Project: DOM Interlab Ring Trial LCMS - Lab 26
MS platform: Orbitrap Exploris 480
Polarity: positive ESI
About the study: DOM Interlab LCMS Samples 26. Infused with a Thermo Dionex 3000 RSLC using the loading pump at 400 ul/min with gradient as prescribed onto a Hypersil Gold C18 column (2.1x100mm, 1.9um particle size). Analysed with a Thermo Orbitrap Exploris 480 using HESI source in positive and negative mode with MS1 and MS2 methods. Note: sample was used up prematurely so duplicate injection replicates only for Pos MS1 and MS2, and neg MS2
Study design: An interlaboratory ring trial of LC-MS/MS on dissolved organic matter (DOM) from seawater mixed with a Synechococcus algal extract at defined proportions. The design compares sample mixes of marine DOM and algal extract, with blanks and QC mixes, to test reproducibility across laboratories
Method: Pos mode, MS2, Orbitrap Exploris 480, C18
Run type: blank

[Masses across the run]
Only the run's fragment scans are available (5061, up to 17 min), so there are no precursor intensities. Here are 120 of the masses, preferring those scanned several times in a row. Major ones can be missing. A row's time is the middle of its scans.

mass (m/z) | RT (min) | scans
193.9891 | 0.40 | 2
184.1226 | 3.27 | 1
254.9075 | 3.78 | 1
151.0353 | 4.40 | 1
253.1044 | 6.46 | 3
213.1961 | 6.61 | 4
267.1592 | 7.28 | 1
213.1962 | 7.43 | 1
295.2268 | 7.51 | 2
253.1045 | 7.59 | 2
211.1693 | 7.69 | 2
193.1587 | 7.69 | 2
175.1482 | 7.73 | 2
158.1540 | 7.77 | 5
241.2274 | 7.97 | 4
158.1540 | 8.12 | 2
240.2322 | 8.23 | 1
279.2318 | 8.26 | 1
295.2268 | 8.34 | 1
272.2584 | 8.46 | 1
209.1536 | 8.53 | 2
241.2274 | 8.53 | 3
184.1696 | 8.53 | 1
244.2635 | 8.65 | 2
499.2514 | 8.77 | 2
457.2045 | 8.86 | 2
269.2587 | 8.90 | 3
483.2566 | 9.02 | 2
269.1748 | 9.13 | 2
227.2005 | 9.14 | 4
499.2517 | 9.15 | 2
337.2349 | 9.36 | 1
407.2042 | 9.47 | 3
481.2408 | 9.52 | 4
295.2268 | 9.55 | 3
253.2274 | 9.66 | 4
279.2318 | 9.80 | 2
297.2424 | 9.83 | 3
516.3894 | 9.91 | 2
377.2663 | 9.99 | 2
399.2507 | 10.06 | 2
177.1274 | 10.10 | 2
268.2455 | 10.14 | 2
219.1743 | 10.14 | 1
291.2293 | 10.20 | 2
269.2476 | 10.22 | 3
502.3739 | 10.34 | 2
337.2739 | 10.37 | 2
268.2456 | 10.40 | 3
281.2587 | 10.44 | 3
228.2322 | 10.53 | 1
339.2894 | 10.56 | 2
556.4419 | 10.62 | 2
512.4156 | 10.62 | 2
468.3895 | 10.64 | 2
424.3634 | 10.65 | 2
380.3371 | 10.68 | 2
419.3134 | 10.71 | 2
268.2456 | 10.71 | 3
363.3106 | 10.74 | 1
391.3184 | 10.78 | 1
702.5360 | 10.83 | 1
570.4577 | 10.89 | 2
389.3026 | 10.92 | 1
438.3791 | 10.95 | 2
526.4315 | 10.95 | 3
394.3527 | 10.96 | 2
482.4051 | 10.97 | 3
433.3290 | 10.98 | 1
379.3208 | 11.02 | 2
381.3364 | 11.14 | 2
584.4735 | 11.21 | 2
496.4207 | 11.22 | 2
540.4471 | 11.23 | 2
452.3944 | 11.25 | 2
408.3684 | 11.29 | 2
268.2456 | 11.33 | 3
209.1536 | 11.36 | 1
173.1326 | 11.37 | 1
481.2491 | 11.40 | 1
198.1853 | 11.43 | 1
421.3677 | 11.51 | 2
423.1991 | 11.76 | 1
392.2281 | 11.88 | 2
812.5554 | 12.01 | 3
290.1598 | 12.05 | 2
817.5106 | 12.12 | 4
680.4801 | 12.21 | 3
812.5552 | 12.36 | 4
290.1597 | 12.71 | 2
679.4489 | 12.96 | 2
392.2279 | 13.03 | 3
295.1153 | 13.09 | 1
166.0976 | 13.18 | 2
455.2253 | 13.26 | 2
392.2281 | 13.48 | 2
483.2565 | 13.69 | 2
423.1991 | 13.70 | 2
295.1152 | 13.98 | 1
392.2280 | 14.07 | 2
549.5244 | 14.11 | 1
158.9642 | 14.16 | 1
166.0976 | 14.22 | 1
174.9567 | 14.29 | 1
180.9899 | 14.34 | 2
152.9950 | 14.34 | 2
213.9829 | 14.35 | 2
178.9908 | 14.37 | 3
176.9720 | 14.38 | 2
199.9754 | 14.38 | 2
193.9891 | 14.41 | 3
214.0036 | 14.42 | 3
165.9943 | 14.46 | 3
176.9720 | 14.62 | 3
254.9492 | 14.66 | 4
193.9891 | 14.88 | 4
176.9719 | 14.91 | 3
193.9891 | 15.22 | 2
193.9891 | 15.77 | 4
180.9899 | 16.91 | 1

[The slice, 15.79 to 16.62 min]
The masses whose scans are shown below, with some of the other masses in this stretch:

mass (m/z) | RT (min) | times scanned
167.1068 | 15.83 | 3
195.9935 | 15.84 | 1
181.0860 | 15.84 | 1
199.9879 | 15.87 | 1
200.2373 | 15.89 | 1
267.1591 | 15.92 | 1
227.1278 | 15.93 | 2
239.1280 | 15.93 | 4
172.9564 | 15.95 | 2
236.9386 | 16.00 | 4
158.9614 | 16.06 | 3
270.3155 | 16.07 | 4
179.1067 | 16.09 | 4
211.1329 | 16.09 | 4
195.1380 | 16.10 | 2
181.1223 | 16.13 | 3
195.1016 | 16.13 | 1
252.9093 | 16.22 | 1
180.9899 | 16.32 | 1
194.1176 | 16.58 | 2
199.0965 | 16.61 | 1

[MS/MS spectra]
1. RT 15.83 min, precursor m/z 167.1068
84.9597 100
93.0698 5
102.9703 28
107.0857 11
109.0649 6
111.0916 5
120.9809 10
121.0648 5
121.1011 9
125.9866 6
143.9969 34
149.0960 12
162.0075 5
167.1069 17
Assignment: Tentative composition C10H15O2+. Some main peaks are unassigned, so the spectrum may be mixed.

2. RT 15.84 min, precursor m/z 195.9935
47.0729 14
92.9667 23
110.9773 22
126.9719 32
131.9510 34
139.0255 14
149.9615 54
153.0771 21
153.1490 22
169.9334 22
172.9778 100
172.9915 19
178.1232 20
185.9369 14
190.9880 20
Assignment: Reads as inorganic or metal-containing ion. Confidence 0.80.

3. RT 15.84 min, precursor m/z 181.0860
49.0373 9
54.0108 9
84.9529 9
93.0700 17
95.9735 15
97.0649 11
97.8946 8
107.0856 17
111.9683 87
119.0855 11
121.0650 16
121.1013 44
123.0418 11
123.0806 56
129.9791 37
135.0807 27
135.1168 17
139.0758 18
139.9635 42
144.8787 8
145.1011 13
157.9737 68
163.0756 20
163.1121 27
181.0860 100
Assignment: Composition C10H13O3+; not identified further.

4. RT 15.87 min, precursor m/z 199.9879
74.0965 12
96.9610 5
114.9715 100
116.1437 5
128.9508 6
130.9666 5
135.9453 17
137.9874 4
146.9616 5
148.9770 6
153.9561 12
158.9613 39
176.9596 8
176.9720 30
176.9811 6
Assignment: Reads as inorganic or metal-containing ion. Confidence 0.80.

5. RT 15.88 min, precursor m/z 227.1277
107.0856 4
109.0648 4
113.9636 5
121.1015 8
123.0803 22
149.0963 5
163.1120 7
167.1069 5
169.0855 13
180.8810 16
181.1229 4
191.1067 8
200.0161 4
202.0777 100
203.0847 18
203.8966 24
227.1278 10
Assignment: Likely formula C12H18O4 ([M+H]+, ion C12H19O4+). Some main peaks are unassigned, so the spectrum may be mixed.

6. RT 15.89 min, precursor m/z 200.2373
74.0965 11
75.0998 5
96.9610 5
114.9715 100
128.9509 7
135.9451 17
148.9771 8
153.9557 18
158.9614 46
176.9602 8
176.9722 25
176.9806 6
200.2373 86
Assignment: Tentative composition C13H30N+. This spectrum alone may not be enough to confirm it. Some main peaks are unassigned, so the spectrum may be mixed.

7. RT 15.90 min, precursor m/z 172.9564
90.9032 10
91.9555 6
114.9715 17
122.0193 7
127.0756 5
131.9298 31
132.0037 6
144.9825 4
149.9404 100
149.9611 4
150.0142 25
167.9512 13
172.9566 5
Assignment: Reads as inorganic or metal-containing ion. Confidence 0.80.

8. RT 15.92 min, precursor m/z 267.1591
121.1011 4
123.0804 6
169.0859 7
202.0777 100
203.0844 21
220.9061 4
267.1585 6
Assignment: Tentative composition C15H23O4+. This spectrum alone may not be enough to confirm it. Some main peaks are unassigned, so the spectrum may be mixed.

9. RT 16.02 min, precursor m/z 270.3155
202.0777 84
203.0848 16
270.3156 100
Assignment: Composition C18H40N+; not identified further. This scan alone may not settle the call.

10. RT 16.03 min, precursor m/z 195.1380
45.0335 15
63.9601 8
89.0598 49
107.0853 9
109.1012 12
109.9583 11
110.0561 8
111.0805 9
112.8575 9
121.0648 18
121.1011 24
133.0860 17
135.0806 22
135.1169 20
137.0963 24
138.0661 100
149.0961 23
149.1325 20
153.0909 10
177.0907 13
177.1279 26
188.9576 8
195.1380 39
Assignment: Likely formula C12H18O2 ([M+H]+, ion C12H19O2+). Confidence 0.84.
Peak assignments:
  45.0335 C2H5O+ (loss of C10H14O)
  107.0853 C8H11+ (loss of C4H8O2)
  109.1012 C8H13+ (loss of C4H6O2)
  111.0805 C7H11O+ (loss of C5H8O)
  121.0648 C8H9O+ (loss of C4H10O)
  121.1011 C9H13+ (loss of C3H6O2)
  135.0806 C9H11O+ (loss of C3H8O)
  135.1169 C10H15+ (loss of C2H4O2)
  137.0963 C9H13O+ (loss of C3H6O)
  149.0961 C10H13O+ (loss of C2H6O)
  149.1325 C11H17+ (loss of CH2O2)
  153.0909 C9H13O2+ (loss of C3H6)
  177.1279 C12H17O+ (loss of H2O)
  195.1380 C12H19O2+ precursor

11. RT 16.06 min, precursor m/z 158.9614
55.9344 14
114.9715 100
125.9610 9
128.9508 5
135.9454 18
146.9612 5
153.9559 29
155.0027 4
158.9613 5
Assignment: Reads as salt cluster ion. Confidence 0.80.

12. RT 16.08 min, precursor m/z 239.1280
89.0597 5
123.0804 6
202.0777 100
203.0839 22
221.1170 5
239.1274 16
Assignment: Tentative composition C13H19O4+. This spectrum alone may not be enough to confirm it. Some main peaks are unassigned, so the spectrum may be mixed.

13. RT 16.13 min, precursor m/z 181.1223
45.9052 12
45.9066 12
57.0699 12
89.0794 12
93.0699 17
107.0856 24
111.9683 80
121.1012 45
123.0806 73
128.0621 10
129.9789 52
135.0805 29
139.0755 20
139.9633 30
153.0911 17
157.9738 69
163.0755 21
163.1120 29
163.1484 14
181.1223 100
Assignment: Likely formula C11H16O2 ([M+H]+, ion C11H17O2+).

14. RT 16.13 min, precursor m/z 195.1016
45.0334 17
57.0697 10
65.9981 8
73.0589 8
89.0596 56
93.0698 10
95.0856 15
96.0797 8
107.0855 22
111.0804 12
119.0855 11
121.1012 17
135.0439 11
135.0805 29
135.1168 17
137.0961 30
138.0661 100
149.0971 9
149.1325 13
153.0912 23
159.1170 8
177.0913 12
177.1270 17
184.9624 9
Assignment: Likely formula C11H14O3 ([M+H]+, ion C11H15O3+). Confidence 0.95.
Peak assignments:
  45.0334 C2H5O+ (loss of C9H10O2)
  57.0697 C4H9+ (loss of C7H6O3)
  93.0698 C7H9+ (loss of C4H6O3)
  95.0856 C7H11+ (loss of C4H4O3)
  107.0855 C8H11+ (loss of C3H4O3)
  111.0804 C7H11O+ (loss of C4H4O2)
  119.0855 C9H11+ (loss of C2H4O3)
  121.1012 C9H13+ (loss of C2H2O3)
  135.0439 C8H7O2+ (loss of C3H8O)
  135.0805 C9H11O+ (loss of C2H4O2)
  137.0961 C9H13O+ (loss of C2H2O2)
  153.0912 C9H13O2+ (loss of C2H2O)
  177.0913 C11H13O2+ (loss of H2O)

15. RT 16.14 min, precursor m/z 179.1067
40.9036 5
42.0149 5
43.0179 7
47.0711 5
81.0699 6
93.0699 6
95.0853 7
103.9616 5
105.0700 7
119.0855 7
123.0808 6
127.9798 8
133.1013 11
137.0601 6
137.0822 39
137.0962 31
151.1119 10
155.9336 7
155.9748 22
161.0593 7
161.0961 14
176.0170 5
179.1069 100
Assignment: Composition C11H15O2+; not identified further. Confidence 0.99.
Peak assignments:
  43.0179 C2H3O+ (loss of C9H12O)
  81.0699 C6H9+ (loss of C5H6O2)
  93.0699 C7H9+ (loss of C4H6O2)
  95.0853 C7H11+ (loss of C4H4O2)
  105.0700 C8H9+ (loss of C3H6O2)
  119.0855 C9H11+ (loss of C2H4O2)
  133.1013 C10H13+ (loss of CH2O2)
  137.0601 C8H9O2+ (loss of C3H6)
  137.0962 C9H13O+ (loss of C2H2O)
  151.1119 C10H15O+ (loss of CO)
  161.0961 C11H13O+ (loss of H2O)
  179.1069 C11H15O2+ precursor

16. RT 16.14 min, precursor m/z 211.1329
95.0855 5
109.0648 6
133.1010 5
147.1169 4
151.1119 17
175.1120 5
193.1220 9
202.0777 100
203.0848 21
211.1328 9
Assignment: Likely formula C12H18O3 ([M+H]+, ion C12H19O3+). Some main peaks are unassigned, so the spectrum may be mixed.

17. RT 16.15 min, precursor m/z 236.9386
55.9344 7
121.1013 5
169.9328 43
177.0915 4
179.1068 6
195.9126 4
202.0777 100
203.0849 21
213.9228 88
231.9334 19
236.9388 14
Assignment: Reads as inorganic or metal-containing ion. Confidence 0.80.

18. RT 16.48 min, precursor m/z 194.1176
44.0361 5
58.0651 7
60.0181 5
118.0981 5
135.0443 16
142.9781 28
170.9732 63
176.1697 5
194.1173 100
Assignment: Tentative composition C11H16NO2+. This scan alone may not settle the call.

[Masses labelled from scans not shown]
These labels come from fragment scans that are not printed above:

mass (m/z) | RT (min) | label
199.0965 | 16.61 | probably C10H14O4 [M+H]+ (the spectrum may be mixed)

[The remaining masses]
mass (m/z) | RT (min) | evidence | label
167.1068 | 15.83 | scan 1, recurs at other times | tentatively C10H15O2+ (the spectrum may be mixed) (perhaps background, or a peak's tail)
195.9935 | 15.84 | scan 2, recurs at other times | probably an inorganic or metal-containing ion (perhaps background, or a peak's tail)
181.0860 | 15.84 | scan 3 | probably C10H13O3+
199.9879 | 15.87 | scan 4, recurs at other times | probably an inorganic or metal-containing ion (perhaps background, or a peak's tail)
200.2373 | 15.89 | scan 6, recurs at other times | tentatively C13H30N+ (the spectrum may be mixed) (perhaps background, or a peak's tail)
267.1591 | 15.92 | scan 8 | tentatively C15H23O4+ (the spectrum may be mixed)
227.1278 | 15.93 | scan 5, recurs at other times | probably C12H18O4 [M+H]+ (the spectrum may be mixed) (perhaps background, or a peak's tail)
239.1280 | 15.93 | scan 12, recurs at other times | tentatively C13H19O4+ (the spectrum may be mixed) (perhaps background, or a peak's tail)
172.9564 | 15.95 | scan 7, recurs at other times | probably an inorganic or metal-containing ion (perhaps background, or a peak's tail)
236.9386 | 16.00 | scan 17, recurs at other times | probably an inorganic or metal-containing ion (perhaps background, or a peak's tail)
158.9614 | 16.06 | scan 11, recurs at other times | probably a salt cluster ion (perhaps background, or a peak's tail)
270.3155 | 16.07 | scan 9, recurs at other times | probably C18H40N+ (perhaps background, or a peak's tail)
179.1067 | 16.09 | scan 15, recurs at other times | C11H15O2+ (perhaps background, or a peak's tail)
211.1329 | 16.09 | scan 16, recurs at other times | probably C12H18O3 [M+H]+ (the spectrum may be mixed) (perhaps background, or a peak's tail)
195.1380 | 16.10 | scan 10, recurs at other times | probably C12H18O2 [M+H]+ (perhaps background, or a peak's tail)
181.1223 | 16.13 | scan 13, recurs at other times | probably C11H16O2 [M+H]+ (perhaps background, or a peak's tail)
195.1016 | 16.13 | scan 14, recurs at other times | probably C11H14O3 [M+H]+ (perhaps background, or a peak's tail)
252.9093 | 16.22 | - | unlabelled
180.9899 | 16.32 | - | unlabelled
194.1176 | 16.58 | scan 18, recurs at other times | tentatively C11H16NO2+ (perhaps background, or a peak's tail)